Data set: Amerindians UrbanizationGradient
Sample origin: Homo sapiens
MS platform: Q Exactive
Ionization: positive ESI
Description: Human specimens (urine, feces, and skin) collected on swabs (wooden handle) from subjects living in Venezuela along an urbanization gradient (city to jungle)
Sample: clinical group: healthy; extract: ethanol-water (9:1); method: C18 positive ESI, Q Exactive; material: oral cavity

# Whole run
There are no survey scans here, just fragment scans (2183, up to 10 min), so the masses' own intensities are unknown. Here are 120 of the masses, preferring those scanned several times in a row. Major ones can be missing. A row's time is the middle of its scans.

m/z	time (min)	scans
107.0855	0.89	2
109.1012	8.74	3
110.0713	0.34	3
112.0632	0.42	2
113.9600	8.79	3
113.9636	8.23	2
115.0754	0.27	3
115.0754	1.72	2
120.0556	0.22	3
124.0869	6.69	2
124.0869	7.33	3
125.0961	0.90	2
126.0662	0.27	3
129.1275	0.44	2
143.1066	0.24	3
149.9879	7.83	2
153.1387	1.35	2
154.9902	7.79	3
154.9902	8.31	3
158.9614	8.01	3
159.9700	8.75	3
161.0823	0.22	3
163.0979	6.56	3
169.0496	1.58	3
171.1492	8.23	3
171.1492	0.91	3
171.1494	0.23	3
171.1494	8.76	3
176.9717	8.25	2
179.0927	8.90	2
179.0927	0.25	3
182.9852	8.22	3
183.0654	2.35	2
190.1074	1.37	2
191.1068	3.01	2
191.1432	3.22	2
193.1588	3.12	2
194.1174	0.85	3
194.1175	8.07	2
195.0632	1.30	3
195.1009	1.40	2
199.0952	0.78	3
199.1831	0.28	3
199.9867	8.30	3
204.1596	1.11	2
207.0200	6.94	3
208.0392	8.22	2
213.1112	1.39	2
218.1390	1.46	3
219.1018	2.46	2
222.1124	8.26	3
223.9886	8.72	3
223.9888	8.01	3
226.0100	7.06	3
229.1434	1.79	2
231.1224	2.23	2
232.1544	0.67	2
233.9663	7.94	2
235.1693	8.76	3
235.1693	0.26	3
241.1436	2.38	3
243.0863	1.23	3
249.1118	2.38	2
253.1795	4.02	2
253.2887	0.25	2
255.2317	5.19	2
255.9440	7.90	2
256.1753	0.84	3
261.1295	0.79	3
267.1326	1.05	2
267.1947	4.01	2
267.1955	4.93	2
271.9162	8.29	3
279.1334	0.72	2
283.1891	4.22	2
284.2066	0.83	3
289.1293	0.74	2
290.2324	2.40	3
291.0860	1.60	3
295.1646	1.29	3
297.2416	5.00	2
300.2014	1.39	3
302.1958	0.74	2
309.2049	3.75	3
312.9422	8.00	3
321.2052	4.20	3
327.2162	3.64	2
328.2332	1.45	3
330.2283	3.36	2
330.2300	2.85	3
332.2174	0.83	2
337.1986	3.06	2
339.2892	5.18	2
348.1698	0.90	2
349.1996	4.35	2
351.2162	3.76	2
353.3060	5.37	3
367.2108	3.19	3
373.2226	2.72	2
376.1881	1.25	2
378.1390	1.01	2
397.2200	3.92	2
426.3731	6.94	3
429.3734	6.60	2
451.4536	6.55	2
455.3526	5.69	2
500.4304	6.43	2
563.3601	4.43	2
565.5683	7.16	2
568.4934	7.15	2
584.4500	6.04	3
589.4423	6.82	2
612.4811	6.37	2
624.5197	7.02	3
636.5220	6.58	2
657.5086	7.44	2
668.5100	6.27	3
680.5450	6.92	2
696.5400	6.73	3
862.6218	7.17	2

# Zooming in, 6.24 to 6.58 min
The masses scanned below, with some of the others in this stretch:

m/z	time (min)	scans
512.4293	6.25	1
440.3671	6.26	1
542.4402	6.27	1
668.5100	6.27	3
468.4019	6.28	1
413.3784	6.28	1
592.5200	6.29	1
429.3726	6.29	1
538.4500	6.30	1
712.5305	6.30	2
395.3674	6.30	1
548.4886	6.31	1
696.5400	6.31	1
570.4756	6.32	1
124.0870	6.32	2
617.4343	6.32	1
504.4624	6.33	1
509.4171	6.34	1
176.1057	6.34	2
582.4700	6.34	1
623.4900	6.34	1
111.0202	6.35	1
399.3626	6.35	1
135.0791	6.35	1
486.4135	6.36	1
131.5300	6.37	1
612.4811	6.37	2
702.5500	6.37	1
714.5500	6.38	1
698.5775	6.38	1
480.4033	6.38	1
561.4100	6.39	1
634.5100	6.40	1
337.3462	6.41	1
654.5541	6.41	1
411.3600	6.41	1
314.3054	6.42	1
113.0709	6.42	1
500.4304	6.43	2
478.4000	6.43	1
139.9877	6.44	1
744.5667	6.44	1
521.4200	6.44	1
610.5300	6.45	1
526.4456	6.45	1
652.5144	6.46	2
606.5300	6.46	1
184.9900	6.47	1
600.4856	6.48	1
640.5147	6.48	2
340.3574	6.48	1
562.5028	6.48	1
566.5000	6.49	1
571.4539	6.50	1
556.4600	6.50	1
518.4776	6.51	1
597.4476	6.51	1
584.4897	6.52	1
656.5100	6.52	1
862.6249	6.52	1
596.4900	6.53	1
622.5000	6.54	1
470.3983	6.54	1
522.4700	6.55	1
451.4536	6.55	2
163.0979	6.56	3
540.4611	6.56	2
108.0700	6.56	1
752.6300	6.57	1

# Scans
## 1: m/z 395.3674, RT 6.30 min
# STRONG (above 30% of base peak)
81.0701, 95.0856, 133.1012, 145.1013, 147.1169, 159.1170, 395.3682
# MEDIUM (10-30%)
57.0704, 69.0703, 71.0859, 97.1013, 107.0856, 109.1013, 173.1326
Assigned ions: 159.1170 C12H15+, 147.1169 C11H15+, 145.1013 C11H13+, 95.0856 C7H11+, 81.0701 C6H9+, 71.0859 C5H11+. Ion C29H47+, likely [M+H-2H2O]+ of C29H50O2; structure open. Estimated probability 0.86. Likely class: Steroids and steroid derivatives.

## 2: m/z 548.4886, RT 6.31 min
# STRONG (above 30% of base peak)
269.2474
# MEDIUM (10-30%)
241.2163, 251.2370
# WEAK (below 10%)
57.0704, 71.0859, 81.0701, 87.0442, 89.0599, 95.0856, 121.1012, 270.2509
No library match. Formula candidates: C31H66NO6+ 0.51. Top candidate: [M+NH4]+ of C31H62O6. If C31H66NO6+: peaks explained: 269.2474 C17H33O2+, 251.2370 C17H31O+, 241.2163 C15H29O2+, 95.0856 C7H11+, 87.0442 C4H7O2+, 71.0859 C5H11+.

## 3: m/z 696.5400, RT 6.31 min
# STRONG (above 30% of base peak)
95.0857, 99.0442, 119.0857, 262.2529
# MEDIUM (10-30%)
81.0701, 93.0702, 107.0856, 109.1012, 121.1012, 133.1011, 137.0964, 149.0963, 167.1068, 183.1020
Ion formula probably C40H74NO8+. A better scan would help confirm this. Estimated probability 0.73.

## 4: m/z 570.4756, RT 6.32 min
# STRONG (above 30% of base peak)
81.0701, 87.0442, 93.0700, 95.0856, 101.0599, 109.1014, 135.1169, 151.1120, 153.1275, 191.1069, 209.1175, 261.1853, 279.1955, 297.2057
Peaks explained: 279.1955 C17H27O3+, 261.1853 C17H25O2+, 153.1275 C10H17O+, 151.1120 C10H15O+, 95.0856 C7H11+, 81.0701 C6H9+. Ion formula probably C33H64NO6+. Estimated probability 0.69.

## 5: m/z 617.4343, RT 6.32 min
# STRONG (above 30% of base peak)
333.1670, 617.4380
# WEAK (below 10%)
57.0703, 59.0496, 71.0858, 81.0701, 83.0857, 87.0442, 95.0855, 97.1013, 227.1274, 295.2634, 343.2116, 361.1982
Ion formula probably C35H62NaO7+. A better scan would help confirm this. Estimated probability 0.59.

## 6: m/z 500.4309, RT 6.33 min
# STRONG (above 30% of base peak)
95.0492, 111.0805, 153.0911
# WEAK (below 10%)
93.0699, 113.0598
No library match. Formula candidates: C29H58NO5+ 0.75. If C29H58NO5+: peaks explained: 153.0911 C9H13O2+, 113.0598 C6H9O2+, 111.0805 C7H11O+, 95.0492 C6H7O+, 93.0699 C7H9+.

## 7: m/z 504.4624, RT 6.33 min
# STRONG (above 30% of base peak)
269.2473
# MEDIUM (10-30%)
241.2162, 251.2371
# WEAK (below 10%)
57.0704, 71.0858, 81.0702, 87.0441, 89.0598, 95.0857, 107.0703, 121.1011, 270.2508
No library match. Formula candidates: C29H62NO5+ 0.65. Top candidate: [M+NH4]+ of C29H58O5. If C29H62NO5+: assigned product ions: 269.2473 C17H33O2+, 251.2371 C17H31O+, 241.2162 C15H29O2+, 87.0441 C4H7O2+.

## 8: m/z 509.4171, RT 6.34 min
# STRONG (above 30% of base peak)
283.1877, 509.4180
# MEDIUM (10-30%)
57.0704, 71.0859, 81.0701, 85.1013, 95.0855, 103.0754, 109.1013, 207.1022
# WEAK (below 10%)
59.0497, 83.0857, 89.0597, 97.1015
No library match. Formula candidates: C29H58NaO5+ 0.09. Fragments with one fitting formula: 109.1013 C8H13+, 95.0855 C7H11+, 81.0701 C6H9+, 71.0859 C5H11+, 57.0704 C4H9+.

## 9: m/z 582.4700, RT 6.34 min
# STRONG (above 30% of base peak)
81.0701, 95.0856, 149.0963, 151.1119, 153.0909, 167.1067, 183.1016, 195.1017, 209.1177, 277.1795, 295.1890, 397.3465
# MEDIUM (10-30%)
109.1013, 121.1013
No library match. Formula candidates: C34H64NO6+ 0.18. Fragments with one fitting formula: 109.1013 C8H13+, 95.0856 C7H11+, 81.0701 C6H9+.

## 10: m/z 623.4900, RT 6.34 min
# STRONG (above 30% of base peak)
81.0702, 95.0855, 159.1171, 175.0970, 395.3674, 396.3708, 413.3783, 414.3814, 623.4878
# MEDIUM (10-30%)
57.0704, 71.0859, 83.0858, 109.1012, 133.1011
Ion formula probably C37H67O7+. Estimated probability 0.56.
Possible structures for C37H66O7 [M+H]+ (probability): 25% Bullatacin, CCCCCCCCCCC(O)C1CCC(C2CCC(C(O)CCCCCCCCCCC(O)CC3=CC(C)OC3=O)O2)O1 | 75% none of these

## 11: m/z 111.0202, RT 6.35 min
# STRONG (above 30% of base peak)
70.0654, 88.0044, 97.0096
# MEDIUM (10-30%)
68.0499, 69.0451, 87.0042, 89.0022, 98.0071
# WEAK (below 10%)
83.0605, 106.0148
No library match. Formula: undetermined.

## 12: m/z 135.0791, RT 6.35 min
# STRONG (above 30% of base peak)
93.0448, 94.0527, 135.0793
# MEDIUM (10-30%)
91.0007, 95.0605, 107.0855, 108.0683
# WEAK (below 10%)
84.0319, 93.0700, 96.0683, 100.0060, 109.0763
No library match. Formula: undetermined. Precursor loses HCN to 108.0683, CO to 107.0855. Fragments with one fitting formula: 107.0855 C8H11+, 95.0605 C5H7N2+, 93.0700 C7H9+, 93.0448 C5H5N2+.

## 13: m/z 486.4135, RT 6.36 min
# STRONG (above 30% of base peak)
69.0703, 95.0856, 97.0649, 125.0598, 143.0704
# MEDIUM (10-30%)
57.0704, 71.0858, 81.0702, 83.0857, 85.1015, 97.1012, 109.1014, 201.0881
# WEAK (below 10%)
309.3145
Ion C28H56NO5+, likely [M+NH4]+ of C28H52O5; structure open. A better scan would help confirm this. Estimated probability 0.82.

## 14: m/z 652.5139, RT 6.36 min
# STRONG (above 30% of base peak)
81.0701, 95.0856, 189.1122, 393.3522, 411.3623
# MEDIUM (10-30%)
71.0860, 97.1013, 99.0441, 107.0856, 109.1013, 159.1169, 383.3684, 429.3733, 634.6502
Ion formula probably C38H70NO7+. A better scan would help confirm this. Estimated probability 0.63.

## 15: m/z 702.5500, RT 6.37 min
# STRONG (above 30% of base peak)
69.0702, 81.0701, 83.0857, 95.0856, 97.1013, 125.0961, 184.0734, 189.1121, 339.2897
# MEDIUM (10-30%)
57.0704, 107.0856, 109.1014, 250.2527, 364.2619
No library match. Formula: undetermined. Fragments with one fitting formula: 97.1013 C7H13+, 95.0856 C7H11+, 83.0857 C6H11+, 81.0701 C6H9+, 69.0702 C5H9+.

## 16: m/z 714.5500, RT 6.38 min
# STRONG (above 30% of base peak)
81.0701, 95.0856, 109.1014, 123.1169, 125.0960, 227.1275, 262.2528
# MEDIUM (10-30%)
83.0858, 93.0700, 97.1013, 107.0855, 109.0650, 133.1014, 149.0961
Tentatively the lipid HexCer 34:2;O3 (C40H75NO9, [M+H]+). A better scan would help confirm this. Estimated probability 0.60.

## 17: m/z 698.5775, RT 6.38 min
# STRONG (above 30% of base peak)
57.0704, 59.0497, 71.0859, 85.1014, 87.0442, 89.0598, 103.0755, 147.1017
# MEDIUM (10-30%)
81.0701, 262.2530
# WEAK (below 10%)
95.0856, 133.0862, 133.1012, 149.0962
Ion formula probably C37H80NO10+. Estimated probability 0.67.

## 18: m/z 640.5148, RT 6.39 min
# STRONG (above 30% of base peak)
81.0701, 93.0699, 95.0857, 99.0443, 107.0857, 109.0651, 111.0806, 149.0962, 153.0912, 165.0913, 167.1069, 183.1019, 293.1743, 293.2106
Ion C37H70NO7+, likely [M+NH4]+ of C37H66O7; structure open. A better scan would help confirm this. Estimated probability 0.78.

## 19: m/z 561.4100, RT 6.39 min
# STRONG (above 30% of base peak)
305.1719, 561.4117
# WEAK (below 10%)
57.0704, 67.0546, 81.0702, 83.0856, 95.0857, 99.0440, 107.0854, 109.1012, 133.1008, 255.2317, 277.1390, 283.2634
Ion formula probably C32H58NaO6+. A better scan would help confirm this. Estimated probability 0.73.

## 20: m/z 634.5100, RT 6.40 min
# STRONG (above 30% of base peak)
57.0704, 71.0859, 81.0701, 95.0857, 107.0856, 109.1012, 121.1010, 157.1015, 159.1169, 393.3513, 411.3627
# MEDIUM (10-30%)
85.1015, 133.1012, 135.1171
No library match. Formula: undetermined. Fragments with one fitting formula: 109.1012 C8H13+, 107.0856 C8H11+, 95.0857 C7H11+, 81.0701 C6H9+, 57.0704 C4H9+.

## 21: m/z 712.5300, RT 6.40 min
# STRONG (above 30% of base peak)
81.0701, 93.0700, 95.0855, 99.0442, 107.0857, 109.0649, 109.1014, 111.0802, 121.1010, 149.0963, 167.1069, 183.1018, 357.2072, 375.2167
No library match. Formula candidates: C40H75NO7P+ 0.33. Fragments with one fitting formula: 109.1014 C8H13+, 107.0857 C8H11+, 95.0855 C7H11+, 93.0700 C7H9+, 81.0701 C6H9+.

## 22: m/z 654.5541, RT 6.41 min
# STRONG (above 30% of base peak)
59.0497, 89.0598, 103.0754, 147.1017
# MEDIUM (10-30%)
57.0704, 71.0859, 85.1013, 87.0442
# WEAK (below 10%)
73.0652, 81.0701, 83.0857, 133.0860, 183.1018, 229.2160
Peaks explained: 147.1017 C7H15O3+, 103.0754 C5H11O2+, 87.0442 C4H7O2+, 85.1013 C6H13+, 71.0859 C5H11+, 59.0497 C3H7O+. Tentatively CCCCCCCCCCCCCCCCCCOCCOCCOCCOCCOCCOCCOCCOCCOC or a related isomer (C35H72O9, [M+NH4]+). Estimated probability 0.52.
Possible structures for C35H72O9 [M+NH4]+ (probability): 38% CCCCCCCCCCCCCCCCCCOCCOCCOCCOCCOCCOCCOCCOCCOC | 62% none of these

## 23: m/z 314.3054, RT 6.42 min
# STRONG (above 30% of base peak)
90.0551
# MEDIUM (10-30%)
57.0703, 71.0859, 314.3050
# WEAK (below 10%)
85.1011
Fragments: 90.0551 C3H8NO2+, 57.0703 C4H9+. Ion C19H40NO2+, likely [M+H]+ of C19H39NO2; structure open. Estimated probability 0.71.

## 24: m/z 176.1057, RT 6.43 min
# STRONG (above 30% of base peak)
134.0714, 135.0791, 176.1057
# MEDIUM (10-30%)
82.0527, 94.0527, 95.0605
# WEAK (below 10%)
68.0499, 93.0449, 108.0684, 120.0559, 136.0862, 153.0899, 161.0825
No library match. Formula: undetermined.

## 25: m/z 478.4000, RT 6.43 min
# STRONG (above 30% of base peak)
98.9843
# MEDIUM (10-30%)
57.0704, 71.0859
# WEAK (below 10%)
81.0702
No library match. Formula: undetermined. Fragments with one fitting formula: 71.0859 C5H11+, 57.0704 C4H9+.

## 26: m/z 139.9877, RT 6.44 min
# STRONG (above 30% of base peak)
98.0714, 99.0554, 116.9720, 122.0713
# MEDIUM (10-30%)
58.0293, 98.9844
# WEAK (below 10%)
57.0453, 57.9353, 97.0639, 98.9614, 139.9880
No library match. Formula: undetermined.

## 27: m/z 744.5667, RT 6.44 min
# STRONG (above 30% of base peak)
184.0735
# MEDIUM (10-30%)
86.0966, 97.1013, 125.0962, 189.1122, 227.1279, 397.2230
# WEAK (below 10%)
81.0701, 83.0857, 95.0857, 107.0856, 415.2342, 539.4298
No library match. Formula: undetermined. Fragments with one fitting formula: 97.1013 C7H13+, 95.0857 C7H11+, 86.0966 C5H12N+, 83.0857 C6H11+, 81.0701 C6H9+.

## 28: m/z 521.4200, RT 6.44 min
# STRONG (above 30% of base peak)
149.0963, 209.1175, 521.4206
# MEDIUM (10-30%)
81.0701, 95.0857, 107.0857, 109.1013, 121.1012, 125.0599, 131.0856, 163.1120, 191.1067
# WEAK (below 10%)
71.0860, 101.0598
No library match. Formula candidates: C32H57O5+ 0.82. Fragments with one fitting formula: 131.0856 C10H11+, 109.1013 C8H13+, 107.0857 C8H11+, 95.0857 C7H11+, 81.0701 C6H9+.

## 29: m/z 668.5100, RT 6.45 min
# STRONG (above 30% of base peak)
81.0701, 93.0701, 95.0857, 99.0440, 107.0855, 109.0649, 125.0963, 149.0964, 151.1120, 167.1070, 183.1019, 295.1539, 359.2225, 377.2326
Ion C38H70NO8+, likely [M+NH4]+ of C38H66O8; structure open. Estimated probability 0.77.

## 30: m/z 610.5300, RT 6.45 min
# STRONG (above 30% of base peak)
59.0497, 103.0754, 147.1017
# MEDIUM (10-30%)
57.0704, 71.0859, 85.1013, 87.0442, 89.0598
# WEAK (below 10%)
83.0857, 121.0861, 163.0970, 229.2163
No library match. Formula: undetermined. Fragments with one fitting formula: 89.0598 C4H9O2+, 87.0442 C4H7O2+, 85.1013 C6H13+, 71.0859 C5H11+, 59.0497 C3H7O+.

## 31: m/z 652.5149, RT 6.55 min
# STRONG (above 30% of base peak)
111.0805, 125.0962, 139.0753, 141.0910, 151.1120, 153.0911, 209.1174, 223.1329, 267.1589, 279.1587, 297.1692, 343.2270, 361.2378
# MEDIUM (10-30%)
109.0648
Fragment formulas: 297.1692 C16H25O5+, 279.1587 C16H23O4+, 153.0911 C9H13O2+, 151.1120 C10H15O+. Ion C38H70NO7+, likely [M+NH4]+ of C38H66O7; structure open. Estimated probability 0.72.

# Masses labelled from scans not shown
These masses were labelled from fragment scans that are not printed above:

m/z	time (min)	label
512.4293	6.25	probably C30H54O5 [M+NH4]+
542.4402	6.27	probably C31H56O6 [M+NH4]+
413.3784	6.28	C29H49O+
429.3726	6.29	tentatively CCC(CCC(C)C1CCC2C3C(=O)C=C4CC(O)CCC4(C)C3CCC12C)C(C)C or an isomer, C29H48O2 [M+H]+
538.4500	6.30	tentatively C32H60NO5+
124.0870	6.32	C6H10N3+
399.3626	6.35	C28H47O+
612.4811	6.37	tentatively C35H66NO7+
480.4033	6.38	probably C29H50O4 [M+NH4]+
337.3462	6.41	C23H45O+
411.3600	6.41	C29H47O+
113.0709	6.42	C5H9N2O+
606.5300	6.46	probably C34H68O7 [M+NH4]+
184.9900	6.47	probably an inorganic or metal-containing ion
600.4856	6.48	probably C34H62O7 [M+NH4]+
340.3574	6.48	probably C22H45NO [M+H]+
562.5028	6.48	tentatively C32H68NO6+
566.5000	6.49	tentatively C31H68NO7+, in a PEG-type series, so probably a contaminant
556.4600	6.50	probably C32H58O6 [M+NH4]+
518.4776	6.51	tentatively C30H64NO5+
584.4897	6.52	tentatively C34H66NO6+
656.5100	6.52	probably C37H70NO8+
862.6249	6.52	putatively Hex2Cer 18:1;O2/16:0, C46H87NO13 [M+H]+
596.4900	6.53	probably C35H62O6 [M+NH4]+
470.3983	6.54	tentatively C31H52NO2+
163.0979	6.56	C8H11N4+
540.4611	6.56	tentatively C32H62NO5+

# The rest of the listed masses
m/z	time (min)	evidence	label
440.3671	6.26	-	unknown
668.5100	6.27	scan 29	probably C38H66O8 [M+NH4]+
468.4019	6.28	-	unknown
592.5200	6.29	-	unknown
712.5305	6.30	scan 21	unknown
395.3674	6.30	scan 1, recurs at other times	probably C29H50O2 [M+H-2H2O]+ (perhaps background, or a peak's tail)
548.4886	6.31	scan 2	unknown
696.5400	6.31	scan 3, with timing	probably [M+H-H2O]+ of the molecule that gives 714.5500 (tentatively HexCer 34:2;O3)
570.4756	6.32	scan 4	tentatively C33H64NO6+
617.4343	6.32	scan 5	tentatively C35H62NaO7+
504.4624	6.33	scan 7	unknown
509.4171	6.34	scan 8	unknown
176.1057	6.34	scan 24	unknown
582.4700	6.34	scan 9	unknown
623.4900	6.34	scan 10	tentatively C37H67O7+
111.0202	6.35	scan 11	unknown
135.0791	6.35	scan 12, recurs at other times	unknown (perhaps background, or a peak's tail)
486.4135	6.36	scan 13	probably C28H52O5 [M+NH4]+
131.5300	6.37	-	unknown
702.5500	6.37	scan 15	unknown
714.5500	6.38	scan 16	tentatively HexCer 34:2;O3, C40H75NO9 [M+H]+
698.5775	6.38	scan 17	tentatively C37H80NO10+, in a PEG-type series, so probably a contaminant
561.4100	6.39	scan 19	tentatively C32H58NaO6+
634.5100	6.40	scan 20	unknown
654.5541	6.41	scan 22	tentatively CCCCCCCCCCCCCCCCCCOCCOCCOCCOCCOCCOCCOCCOCCOC or an isomer, C35H72O9 [M+NH4]+, usually a lab contaminant
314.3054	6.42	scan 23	probably C19H39NO2 [M+H]+
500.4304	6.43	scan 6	unknown
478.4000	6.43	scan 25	unknown
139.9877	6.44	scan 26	unknown
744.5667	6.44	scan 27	unknown
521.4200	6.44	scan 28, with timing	probably [M+H-H2O]+ of the molecule that gives 556.4600 (C32H58O6)
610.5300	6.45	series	probably a PEG-type polymer or detergent, one of a series with steps of C2H4O
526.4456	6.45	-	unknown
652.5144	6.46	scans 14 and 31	probably C38H66O7 [M+NH4]+
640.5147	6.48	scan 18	probably C37H66O7 [M+NH4]+
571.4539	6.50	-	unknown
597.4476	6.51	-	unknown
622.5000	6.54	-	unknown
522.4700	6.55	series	probably a PEG-type polymer or detergent, one of a series with steps of C2H4O
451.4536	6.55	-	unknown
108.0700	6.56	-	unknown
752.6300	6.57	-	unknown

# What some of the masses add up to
- At 6.38 min, 2 masses probably come from one molecule, tentatively HexCer 34:2;O3 (C40H75NO9): 714.5500 [M+H]+ and 696.5400 [M+H-H2O]+.
- At 6.50 min, 2 masses probably come from one molecule, C32H58O6: 556.4600 [M+NH4]+ and 521.4200 [M+H-H2O]+.